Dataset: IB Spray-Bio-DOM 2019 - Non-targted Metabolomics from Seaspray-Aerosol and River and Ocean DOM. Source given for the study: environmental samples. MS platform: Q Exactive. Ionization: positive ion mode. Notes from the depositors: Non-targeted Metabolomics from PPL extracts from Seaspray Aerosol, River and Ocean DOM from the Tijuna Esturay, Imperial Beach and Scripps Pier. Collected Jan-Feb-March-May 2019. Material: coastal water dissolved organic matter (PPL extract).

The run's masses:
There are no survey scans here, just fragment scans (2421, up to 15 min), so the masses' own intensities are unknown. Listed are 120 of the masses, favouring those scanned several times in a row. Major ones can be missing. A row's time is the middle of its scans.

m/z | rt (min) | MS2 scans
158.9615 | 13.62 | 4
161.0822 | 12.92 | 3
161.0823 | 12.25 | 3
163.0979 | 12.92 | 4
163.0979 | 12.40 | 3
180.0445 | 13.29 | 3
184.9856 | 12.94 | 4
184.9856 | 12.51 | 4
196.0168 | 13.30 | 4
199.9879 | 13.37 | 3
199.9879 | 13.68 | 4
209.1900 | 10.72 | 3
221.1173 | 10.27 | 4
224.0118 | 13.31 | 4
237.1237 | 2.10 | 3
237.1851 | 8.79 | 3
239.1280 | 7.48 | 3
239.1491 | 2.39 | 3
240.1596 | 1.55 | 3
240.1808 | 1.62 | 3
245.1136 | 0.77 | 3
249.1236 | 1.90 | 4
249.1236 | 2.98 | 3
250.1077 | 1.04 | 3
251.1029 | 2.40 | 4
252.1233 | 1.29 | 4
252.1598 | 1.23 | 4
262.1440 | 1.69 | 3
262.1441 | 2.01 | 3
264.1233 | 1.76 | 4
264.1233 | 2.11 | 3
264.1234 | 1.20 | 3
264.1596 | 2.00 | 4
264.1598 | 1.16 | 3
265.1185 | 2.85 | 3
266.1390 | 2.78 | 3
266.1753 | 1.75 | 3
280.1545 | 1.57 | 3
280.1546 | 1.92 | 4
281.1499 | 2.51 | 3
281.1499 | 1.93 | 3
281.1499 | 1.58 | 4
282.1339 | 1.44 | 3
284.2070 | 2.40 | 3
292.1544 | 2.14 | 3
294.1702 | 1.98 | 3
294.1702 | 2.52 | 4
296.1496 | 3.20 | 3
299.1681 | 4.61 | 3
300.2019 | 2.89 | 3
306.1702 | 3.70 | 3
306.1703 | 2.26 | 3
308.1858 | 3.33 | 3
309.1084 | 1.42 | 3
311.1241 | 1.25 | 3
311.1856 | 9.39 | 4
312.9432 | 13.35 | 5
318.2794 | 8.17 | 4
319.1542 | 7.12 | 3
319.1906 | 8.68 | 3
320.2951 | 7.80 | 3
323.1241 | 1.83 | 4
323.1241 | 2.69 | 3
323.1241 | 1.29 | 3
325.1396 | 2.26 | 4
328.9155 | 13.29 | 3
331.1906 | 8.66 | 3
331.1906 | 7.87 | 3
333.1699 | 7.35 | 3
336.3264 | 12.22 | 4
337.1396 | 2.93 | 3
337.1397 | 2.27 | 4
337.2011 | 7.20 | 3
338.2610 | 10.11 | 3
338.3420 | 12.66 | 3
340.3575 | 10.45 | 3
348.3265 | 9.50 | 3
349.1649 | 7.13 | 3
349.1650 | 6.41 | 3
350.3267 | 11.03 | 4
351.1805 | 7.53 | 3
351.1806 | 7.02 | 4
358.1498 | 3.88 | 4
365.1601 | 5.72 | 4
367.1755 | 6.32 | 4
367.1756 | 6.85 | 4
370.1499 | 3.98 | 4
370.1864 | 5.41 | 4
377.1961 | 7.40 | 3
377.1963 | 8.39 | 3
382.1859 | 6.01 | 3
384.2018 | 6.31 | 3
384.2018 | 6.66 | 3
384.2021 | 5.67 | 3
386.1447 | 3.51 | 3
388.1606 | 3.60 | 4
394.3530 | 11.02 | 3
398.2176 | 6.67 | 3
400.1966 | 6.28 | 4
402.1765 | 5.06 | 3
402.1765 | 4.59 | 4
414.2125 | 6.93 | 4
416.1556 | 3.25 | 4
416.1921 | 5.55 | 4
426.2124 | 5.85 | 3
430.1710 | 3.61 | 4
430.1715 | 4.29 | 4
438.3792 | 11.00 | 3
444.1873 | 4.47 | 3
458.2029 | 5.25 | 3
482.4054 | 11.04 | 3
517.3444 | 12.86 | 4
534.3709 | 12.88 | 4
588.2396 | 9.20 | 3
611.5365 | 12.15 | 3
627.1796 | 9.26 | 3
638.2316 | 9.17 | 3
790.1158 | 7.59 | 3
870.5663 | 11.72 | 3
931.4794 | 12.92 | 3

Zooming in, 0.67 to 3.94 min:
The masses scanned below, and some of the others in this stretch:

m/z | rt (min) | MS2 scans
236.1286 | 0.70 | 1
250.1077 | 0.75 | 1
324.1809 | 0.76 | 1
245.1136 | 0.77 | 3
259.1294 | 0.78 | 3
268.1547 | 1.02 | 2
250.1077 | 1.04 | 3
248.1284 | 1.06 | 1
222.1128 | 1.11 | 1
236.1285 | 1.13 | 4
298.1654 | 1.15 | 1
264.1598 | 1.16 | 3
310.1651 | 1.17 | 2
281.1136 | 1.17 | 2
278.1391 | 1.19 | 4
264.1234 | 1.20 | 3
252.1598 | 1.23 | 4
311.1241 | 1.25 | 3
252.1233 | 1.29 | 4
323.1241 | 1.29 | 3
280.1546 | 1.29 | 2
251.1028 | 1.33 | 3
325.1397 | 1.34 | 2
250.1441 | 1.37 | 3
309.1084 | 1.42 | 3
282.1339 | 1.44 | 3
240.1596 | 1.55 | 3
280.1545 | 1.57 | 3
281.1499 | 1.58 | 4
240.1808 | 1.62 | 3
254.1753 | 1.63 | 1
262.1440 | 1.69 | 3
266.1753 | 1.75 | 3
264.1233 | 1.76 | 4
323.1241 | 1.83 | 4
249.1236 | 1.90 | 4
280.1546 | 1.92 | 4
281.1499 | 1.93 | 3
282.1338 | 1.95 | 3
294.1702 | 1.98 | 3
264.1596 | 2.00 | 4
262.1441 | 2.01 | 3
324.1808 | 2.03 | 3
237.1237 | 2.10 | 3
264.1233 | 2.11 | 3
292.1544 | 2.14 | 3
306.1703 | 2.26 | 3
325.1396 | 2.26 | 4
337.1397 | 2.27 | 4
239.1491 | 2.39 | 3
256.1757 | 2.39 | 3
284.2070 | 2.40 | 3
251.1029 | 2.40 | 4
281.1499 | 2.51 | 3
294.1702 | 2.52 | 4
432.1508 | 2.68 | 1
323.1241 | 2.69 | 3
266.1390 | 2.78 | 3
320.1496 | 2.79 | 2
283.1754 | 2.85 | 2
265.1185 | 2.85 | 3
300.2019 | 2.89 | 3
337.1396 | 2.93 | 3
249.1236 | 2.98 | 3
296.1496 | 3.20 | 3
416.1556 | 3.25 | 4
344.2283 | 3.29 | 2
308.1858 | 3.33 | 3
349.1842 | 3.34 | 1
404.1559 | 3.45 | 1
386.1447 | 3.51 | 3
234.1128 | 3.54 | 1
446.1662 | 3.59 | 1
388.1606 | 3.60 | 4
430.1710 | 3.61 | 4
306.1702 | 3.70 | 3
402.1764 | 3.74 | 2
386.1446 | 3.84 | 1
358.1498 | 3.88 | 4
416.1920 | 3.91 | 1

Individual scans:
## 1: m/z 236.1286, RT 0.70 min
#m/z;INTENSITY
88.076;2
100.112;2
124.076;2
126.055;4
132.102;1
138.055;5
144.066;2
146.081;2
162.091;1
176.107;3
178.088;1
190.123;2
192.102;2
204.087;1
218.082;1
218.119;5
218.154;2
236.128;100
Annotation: Composition C13H18NO3+; not identified further.
Assigned peaks:
236.128 C13H18NO3+ precursor
192.102 C11H14NO2+
190.123 C12H16NO+
176.107 C11H14NO+
162.091 C10H12NO+
146.081 C6H12NO3+
144.066 C6H10NO3+
138.055 C7H8NO2+
132.102 C6H14NO2+
126.055 C6H8NO2+
124.076 C7H10NO+
100.112 C6H14N+
88.076 C4H10NO+

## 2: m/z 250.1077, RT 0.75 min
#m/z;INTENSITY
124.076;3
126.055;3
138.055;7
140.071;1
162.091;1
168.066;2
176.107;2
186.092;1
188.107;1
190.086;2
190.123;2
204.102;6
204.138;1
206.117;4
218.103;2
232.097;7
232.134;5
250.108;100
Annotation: Composition C13H16NO4+; not identified further.
Assigned peaks:
250.108 C13H16NO4+ precursor
232.097 C13H14NO3+
206.117 C12H16NO2+
204.102 C12H14NO2+
190.086 C11H12NO2+
188.107 C12H14NO+
186.092 C12H12NO+
176.107 C11H14NO+
168.066 C8H10NO3+
162.091 C10H12NO+
140.071 C7H10NO2+
138.055 C7H8NO2+
126.055 C6H8NO2+
124.076 C7H10NO+

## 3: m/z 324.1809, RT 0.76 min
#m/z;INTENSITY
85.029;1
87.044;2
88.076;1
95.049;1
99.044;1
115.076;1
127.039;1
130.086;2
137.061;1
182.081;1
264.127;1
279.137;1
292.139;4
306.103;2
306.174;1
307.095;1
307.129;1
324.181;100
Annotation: Ion formula probably C17H26NO5+. The call may need more than this one scan.

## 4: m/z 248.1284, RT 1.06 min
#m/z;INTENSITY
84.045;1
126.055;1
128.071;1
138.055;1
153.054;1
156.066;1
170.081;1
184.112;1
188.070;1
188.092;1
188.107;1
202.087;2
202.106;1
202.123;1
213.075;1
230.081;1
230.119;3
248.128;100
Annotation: Ion formula probably C14H18NO3+.
Assigned peaks:
248.128 C14H18NO3+ precursor
202.123 C13H16NO+
202.087 C12H12NO2+
188.107 C12H14NO+
188.070 C11H10NO2+
184.112 C13H14N+
170.081 C8H12NO3+
156.066 C7H10NO3+
153.054 C8H9O3+
138.055 C7H8NO2+
128.071 C6H10NO2+
126.055 C6H8NO2+
84.045 C4H6NO+

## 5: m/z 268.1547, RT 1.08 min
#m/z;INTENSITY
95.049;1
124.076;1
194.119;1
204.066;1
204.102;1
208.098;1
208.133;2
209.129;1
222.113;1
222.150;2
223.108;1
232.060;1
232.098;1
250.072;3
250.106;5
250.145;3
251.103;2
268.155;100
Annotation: Composition C14H22NO4+; not identified further. This ion alone may not settle the call.
Assigned peaks:
268.155 C14H22NO4+ precursor
250.145 C14H20NO3+
222.150 C13H20NO2+
222.113 C12H16NO3+
208.133 C12H18NO2+
208.098 C11H14NO3+
204.102 C12H14NO2+
194.119 C11H16NO2+
124.076 C7H10NO+
95.049 C6H7O+

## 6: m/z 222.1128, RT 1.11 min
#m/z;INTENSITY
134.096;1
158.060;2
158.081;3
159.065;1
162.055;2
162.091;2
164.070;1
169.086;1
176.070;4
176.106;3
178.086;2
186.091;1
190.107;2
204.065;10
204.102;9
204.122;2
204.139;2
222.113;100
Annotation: Composition C12H16NO3+; not identified further.
Assigned peaks:
222.113 C12H16NO3+ precursor
204.102 C12H14NO2+
186.091 C12H12NO+
178.086 C10H12NO2+
176.106 C11H14NO+
176.070 C10H10NO2+
169.086 C9H13O3+
164.070 C9H10NO2+
162.091 C10H12NO+
162.055 C9H8NO2+
158.081 C7H12NO3+
158.060 C10H8NO+
134.096 C9H12N+

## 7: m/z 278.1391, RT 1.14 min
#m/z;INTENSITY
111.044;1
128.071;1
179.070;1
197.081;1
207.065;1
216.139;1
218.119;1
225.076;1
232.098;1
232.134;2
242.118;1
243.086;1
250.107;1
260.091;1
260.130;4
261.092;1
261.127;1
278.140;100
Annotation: Ion formula probably C15H20NO4+.
Assigned peaks:
278.140 C15H20NO4+ precursor
250.107 C13H16NO4+
242.118 C15H16NO2+
232.134 C14H18NO2+
232.098 C13H14NO3+
218.119 C13H16NO2+
216.139 C14H18NO+
207.065 C11H11O4+
197.081 C10H13O4+
179.070 C10H11O3+
128.071 C6H10NO2+
111.044 C6H7O2+

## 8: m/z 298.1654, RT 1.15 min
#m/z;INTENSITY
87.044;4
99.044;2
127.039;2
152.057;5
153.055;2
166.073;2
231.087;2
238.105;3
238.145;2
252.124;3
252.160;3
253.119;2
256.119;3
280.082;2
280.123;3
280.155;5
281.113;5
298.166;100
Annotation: Ion formula probably C15H24NO5+.
Assigned peaks:
298.166 C15H24NO5+ precursor
280.155 C15H22NO4+
252.160 C14H22NO3+
252.124 C13H18NO4+
238.145 C13H20NO3+
153.055 C8H9O3+
127.039 C6H7O3+
99.044 C5H7O2+
87.044 C4H7O2+

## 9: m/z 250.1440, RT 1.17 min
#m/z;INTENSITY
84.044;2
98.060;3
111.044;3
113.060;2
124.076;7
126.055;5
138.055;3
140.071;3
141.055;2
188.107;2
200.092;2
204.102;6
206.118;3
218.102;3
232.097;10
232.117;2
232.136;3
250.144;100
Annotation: Composition C14H20NO3+; not identified further.
Assigned peaks:
250.144 C14H20NO3+ precursor
206.118 C12H16NO2+
204.102 C12H14NO2+
188.107 C12H14NO+
141.055 C7H9O3+
140.071 C7H10NO2+
138.055 C7H8NO2+
126.055 C6H8NO2+
124.076 C7H10NO+
113.060 C6H9O2+
111.044 C6H7O2+
98.060 C5H8NO+
84.044 C4H6NO+

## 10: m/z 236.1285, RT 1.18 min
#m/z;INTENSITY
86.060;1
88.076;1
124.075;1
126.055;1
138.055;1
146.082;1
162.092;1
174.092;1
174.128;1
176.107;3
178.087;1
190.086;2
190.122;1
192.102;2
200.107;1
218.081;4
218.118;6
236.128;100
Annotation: Likely formula C13H17NO3 ([M+H]+, ion C13H18NO3+).
Assigned peaks:
236.128 C13H18NO3+ precursor
218.118 C13H16NO2+
200.107 C13H14NO+
192.102 C11H14NO2+
190.122 C12H16NO+
190.086 C11H12NO2+
178.087 C10H12NO2+
176.107 C11H14NO+
174.128 C12H16N+
174.092 C11H12NO+
162.092 C10H12NO+
146.082 C6H12NO3+
138.055 C7H8NO2+
126.055 C6H8NO2+
124.075 C7H10NO+
88.076 C4H10NO+
86.060 C4H8NO+
Structure candidates for C13H17NO3 [M+H]+, most likely first:
Virosine B, O=C1C=C2CC3C(O)CC2(O1)C1CCCCN31 0.16
O=C1C=C2CC(O)C3CC2(O1)C1CCCCN31 0.04
O=C1C=C2C(O)CC3CC2(O1)C1CCCCN31 0.03
none of these 0.77

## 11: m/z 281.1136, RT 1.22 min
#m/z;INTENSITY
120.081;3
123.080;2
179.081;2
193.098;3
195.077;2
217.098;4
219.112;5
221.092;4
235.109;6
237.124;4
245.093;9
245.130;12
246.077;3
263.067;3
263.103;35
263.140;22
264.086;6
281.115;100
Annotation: Composition C13H17N2O5+; not identified further. This scan alone may not settle the call.

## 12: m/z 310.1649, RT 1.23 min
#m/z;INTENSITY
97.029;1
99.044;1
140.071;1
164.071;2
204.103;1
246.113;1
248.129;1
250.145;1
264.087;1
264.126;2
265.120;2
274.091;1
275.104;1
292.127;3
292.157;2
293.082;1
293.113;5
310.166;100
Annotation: Ion formula probably C16H24NO5+. This ion alone may not settle the call.
Assigned peaks:
310.166 C16H24NO5+ precursor
250.145 C14H20NO3+
248.129 C14H18NO3+
246.113 C14H16NO3+
204.103 C12H14NO2+
164.071 C9H10NO2+
140.071 C7H10NO2+
99.044 C5H7O2+
97.029 C5H5O2+

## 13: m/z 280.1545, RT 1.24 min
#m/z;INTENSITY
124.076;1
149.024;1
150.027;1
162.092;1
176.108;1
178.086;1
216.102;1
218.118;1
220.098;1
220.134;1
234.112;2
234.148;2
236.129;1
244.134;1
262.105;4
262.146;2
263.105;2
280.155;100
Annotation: Composition C15H22NO4+; not identified further.
Assigned peaks:
280.155 C15H22NO4+ precursor
244.134 C15H18NO2+
236.129 C13H18NO3+
234.148 C14H20NO2+
234.112 C13H16NO3+
220.134 C13H18NO2+
220.098 C12H14NO3+
218.118 C13H16NO2+
216.102 C13H14NO2+
178.086 C10H12NO2+
176.108 C11H14NO+
162.092 C10H12NO+
149.024 C8H5O3+
124.076 C7H10NO+

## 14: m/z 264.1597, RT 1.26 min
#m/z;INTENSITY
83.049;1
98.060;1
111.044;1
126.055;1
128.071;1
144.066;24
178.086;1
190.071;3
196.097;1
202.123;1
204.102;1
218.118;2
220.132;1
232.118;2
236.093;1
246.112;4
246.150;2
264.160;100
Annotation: Ion formula probably C15H22NO3+.
Assigned peaks:
264.160 C15H22NO3+ precursor
246.150 C15H20NO2+
220.132 C13H18NO2+
218.118 C13H16NO2+
204.102 C12H14NO2+
202.123 C13H16NO+
144.066 C6H10NO3+
126.055 C6H8NO2+
111.044 C6H7O2+

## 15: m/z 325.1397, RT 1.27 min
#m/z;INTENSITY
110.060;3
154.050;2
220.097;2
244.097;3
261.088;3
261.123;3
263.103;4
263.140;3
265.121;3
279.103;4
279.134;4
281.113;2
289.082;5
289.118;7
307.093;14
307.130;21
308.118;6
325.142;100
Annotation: Losses from the precursor: H2O to 307.130, 2 H2O to 289.118, CH2O2 to 279.134, CH2O2 + H2O to 261.123. Fragments with one fitting formula: 154.050 C7H8NO3+, 110.060 C6H8NO+.

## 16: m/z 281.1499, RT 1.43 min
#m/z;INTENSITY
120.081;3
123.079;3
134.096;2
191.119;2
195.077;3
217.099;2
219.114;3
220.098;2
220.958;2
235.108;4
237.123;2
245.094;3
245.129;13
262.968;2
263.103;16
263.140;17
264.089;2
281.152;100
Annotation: Losses from the precursor: H2O to 263.140, 2 H2O to 245.129, C2H6O to 235.108. Fragments with one fitting formula: 134.096 C9H12N+, 120.081 C8H10N+. Commonly read as 120.081 (phenylalanine immonium), though other structures fit.

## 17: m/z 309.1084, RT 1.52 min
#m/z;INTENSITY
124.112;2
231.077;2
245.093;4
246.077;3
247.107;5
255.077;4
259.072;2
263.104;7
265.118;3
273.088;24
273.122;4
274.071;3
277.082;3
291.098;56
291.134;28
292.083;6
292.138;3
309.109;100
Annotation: Likely formula C14H16N2O6 ([M+H]+, ion C14H17N2O6+).
Assigned peaks:
309.109 C14H17N2O6+ precursor
292.083 C14H14NO6+
291.098 C14H15N2O5+
277.082 C13H13N2O5+
274.071 C14H12NO5+
273.088 C14H13N2O4+
265.118 C13H17N2O4+
263.104 C13H15N2O4+
259.072 C13H11N2O4+
255.077 C14H11N2O3+
247.107 C13H15N2O3+
246.077 C13H12NO4+
245.093 C13H13N2O3+
231.077 C12H11N2O3+
124.112 C8H14N+

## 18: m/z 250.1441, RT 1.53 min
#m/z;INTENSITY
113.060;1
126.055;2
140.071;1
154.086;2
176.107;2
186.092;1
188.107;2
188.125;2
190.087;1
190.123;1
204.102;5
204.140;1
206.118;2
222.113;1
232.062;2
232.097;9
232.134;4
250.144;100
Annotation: Composition C14H20NO3+; not identified further.
Assigned peaks:
250.144 C14H20NO3+ precursor
232.134 C14H18NO2+
222.113 C12H16NO3+
206.118 C12H16NO2+
204.102 C12H14NO2+
190.123 C12H16NO+
190.087 C11H12NO2+
188.107 C12H14NO+
186.092 C12H12NO+
176.107 C11H14NO+
154.086 C8H12NO2+
140.071 C7H10NO2+
126.055 C6H8NO2+
113.060 C6H9O2+

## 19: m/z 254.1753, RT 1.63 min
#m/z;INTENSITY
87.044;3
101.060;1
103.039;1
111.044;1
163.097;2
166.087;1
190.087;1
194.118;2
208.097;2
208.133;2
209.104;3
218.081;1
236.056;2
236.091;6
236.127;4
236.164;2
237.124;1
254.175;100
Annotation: Ion formula probably C14H24NO3+. The call may need more than this one scan.

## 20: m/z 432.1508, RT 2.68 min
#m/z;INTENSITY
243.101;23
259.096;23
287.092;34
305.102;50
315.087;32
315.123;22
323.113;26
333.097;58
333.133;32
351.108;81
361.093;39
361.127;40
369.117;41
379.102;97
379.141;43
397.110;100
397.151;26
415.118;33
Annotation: Likely formula C18H22O11 ([M+NH4]+, ion C18H26NO11+).
Assigned peaks:
379.102 C18H19O9+
369.117 C17H21O9+
361.093 C18H17O8+
351.108 C17H19O8+
333.097 C17H17O7+
323.113 C16H19O7+
315.087 C17H15O6+
305.102 C16H17O6+
287.092 C16H15O5+
259.096 C15H15O4+
243.101 C15H15O3+

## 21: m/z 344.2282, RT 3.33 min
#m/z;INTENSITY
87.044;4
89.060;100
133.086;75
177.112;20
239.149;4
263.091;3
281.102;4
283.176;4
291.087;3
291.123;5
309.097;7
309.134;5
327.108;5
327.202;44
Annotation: heptaethylene glycol, OCCOCCOCCOCCOCCOCCOCCO or a close isomer (C14H30O8, [M+NH4]+).
Assigned peaks:
327.202 C14H31O8+
239.149 C10H23O6+
177.112 C8H17O4+
133.086 C6H13O3+
89.060 C4H9O2+
Structure candidates for C14H30O8 [M+NH4]+, most likely first:
heptaethylene glycol, OCCOCCOCCOCCOCCOCCOCCO 0.13
none of these 0.87

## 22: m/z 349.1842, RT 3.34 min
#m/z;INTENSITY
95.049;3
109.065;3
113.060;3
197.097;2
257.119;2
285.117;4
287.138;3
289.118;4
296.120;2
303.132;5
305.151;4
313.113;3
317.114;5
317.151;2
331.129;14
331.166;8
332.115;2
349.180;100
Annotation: Comes out with scan 21, and together they fit one molecule, C14H30O8, as [M+NH4]+ there and [M+Na]+ here. Going by this scan only: Fragments with one fitting formula: 113.060 C6H9O2+, 109.065 C7H9O+, 95.049 C6H7O+.

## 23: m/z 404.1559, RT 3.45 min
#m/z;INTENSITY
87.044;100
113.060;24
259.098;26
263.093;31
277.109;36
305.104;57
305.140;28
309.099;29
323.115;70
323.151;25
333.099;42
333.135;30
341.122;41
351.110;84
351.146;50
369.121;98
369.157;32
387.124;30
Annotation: Fragments with one fitting formula: 113.060 C6H9O2+, 87.044 C4H7O2+.

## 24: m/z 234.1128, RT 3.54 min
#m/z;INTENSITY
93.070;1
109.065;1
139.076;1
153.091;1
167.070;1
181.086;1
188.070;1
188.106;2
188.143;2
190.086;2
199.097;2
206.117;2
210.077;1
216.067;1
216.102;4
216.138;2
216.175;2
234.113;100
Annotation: Likely formula C13H15NO3 ([M+H]+, ion C13H16NO3+).
Assigned peaks:
234.113 C13H16NO3+ precursor
216.102 C13H14NO2+
206.117 C12H16NO2+
190.086 C11H12NO2+
181.086 C10H13O3+
167.070 C9H11O3+
153.091 C9H13O2+
139.076 C8H11O2+
109.065 C7H9O+
93.070 C7H9+
Structure candidates for C13H15NO3 [M+H]+, most likely first:
phyllantidine, O=C1C=C2C=CC3CC2(O1)C1CCCCN1O3 0.29
10-hydroxy-3,4,5,6,7,9-hexahydro-2H-acridine-1,8-dione, O=C1CCCC2=C1CC1=C(CCCC1=O)N2O 0.04
none of these 0.67

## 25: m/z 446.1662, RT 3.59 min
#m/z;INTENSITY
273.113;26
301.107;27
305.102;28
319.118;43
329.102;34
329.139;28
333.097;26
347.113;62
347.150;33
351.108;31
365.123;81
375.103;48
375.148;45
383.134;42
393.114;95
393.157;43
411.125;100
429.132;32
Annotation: Likely formula C19H24O11 ([M+NH4]+, ion C19H28NO11+).
Assigned peaks:
383.134 C18H23O9+
365.123 C18H21O8+
351.108 C17H19O8+
347.113 C18H19O7+
333.097 C17H17O7+
329.102 C18H17O6+
319.118 C17H19O6+
305.102 C16H17O6+
301.107 C17H17O5+
273.113 C16H17O4+

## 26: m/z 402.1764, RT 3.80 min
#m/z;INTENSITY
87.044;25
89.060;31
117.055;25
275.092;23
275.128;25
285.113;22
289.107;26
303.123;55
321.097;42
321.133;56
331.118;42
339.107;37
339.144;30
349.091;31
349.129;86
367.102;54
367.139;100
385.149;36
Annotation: Formula candidates: C18H28NO9+, score 0.88. Top candidate: [M+NH4]+ of C18H24O9. Assuming C18H28NO9+: assigned product ions: 385.149 C18H25O9+, 367.139 C18H23O8+, 349.129 C18H21O7+, 339.144 C17H23O7+, 339.107 C16H19O8+, 331.118 C18H19O6+, 321.133 C17H21O6+, 321.097 C16H17O7+, 303.123 C17H19O5+, 289.107 C16H17O5+, 285.113 C17H17O4+, 275.128 C16H19O4+, 275.092 C15H15O5+, 117.055 C5H9O3+, 89.060 C4H9O2+, 87.044 C4H7O2+. Losses from the precursor: NH3 to 385.149, H2O + NH3 to 367.139.

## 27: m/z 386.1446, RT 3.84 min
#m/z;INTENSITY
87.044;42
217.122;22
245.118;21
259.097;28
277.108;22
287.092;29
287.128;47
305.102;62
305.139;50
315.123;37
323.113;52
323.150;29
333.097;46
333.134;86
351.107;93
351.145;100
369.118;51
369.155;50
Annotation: Likely formula C17H20O9 ([M+NH4]+, ion C17H24NO9+).
Assigned peaks:
369.118 C17H21O9+
351.107 C17H19O8+
333.097 C17H17O7+
323.113 C16H19O7+
305.102 C16H17O6+
287.092 C16H15O5+
277.108 C15H17O5+
259.097 C15H15O4+
245.118 C15H17O3+
217.122 C14H17O2+
87.044 C4H7O2+

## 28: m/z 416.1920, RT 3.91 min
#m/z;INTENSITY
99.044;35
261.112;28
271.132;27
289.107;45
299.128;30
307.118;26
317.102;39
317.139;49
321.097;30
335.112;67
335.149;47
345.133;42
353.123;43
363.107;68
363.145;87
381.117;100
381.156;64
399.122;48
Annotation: Likely formula C19H26O9 ([M+NH4]+, ion C19H30NO9+).
Assigned peaks:
381.156 C19H25O8+
363.145 C19H23O7+
353.123 C17H21O8+
345.133 C19H21O6+
335.149 C18H23O6+
335.112 C17H19O7+
321.097 C16H17O7+
317.139 C18H21O5+
317.102 C17H17O6+
307.118 C16H19O6+
299.128 C18H19O4+
289.107 C16H17O5+
271.132 C17H19O3+
99.044 C5H7O2+

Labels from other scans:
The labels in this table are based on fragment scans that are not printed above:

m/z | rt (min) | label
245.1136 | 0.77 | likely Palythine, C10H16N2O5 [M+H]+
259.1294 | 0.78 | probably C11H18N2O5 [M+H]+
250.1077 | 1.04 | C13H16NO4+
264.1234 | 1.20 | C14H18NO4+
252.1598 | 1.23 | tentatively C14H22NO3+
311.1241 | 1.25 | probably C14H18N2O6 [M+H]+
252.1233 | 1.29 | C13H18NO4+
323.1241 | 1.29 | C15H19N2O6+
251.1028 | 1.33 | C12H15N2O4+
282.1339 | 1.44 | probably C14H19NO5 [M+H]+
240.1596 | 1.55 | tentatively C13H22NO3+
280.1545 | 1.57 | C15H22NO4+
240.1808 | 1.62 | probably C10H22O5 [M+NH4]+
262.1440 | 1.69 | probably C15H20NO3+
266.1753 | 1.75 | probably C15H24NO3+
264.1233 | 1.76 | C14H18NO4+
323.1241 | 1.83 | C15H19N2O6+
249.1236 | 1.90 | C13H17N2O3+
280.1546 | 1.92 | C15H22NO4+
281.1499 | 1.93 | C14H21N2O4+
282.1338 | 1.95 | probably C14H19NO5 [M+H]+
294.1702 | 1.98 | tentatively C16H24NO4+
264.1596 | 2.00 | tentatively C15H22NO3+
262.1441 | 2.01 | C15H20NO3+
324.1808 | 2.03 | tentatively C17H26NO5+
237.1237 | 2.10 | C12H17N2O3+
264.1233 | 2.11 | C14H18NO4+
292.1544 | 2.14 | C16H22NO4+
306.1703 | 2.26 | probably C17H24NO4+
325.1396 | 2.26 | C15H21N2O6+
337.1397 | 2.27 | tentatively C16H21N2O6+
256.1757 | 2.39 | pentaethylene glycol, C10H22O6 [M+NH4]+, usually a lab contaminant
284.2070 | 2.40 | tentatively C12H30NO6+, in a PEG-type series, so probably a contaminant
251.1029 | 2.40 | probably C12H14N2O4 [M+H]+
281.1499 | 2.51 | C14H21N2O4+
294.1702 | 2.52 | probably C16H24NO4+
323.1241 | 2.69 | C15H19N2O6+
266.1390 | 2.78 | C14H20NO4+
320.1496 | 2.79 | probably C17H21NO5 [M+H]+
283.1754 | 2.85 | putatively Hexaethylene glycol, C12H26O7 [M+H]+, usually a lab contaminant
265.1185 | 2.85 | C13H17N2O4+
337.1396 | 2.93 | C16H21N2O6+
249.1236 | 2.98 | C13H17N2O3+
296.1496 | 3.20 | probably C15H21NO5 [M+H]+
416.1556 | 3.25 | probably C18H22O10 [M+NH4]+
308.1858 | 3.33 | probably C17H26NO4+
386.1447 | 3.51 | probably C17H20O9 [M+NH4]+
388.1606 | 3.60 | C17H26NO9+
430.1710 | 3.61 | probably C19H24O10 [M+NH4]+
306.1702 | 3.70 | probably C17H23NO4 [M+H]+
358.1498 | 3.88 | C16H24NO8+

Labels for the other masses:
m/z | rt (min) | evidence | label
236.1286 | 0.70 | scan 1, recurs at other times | C13H18NO3+ (perhaps background, or a peak's tail)
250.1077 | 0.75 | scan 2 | C13H16NO4+
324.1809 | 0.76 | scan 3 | tentatively C17H26NO5+
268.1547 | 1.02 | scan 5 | probably C14H22NO4+
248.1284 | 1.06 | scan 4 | tentatively C14H18NO3+
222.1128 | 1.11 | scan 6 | C12H16NO3+
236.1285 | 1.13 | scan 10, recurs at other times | probably C13H17NO3 [M+H]+ (perhaps background, or a peak's tail)
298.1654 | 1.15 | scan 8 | tentatively C15H24NO5+
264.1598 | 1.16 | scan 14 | tentatively C15H22NO3+
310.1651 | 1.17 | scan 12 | tentatively C16H24NO5+
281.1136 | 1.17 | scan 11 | probably C13H17N2O5+
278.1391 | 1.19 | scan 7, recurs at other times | tentatively C15H20NO4+ (perhaps background, or a peak's tail)
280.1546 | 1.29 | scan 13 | C15H22NO4+
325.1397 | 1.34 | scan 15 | unknown
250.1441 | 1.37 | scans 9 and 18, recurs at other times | C14H20NO3+ (perhaps background, or a peak's tail)
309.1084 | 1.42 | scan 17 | probably C14H16N2O6 [M+H]+
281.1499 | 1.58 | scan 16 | unknown
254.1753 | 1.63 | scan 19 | tentatively C14H24NO3+
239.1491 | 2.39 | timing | probably [M+H]+ of the molecule that gives 256.1757 (pentaethylene glycol), usually a lab contaminant
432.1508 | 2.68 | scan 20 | probably C18H22O11 [M+NH4]+
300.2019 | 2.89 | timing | probably [M+NH4]+ of the molecule that gives 283.1754 (putatively Hexaethylene glycol), usually a lab contaminant
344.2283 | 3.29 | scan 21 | heptaethylene glycol or an isomer, C14H30O8 [M+NH4]+, usually a lab contaminant
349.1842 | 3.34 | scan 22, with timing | probably [M+Na]+ of the molecule that gives 344.2283 (heptaethylene glycol or an isomer), usually a lab contaminant
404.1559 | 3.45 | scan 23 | unknown
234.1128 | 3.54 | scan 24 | probably C13H15NO3 [M+H]+
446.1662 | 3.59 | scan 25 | probably C19H24O11 [M+NH4]+
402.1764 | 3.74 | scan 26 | unknown
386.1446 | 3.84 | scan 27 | probably C17H20O9 [M+NH4]+
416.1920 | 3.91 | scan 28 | probably C19H26O9 [M+NH4]+

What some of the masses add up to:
- At 2.39 min, 2 masses probably come from one molecule, pentaethylene glycol (C10H22O6), usually a lab contaminant: 256.1757 [M+NH4]+ and 239.1491 [M+H]+.
- At 2.85 min, 2 masses probably come from one molecule, putatively Hexaethylene glycol (C12H26O7), usually a lab contaminant: 283.1754 [M+H]+ and 300.2019 [M+NH4]+.
- At 3.29 min, 2 masses probably come from one molecule, heptaethylene glycol or an isomer (C14H30O8), usually a lab contaminant: 344.2283 [M+NH4]+ and 349.1842 [M+Na]+.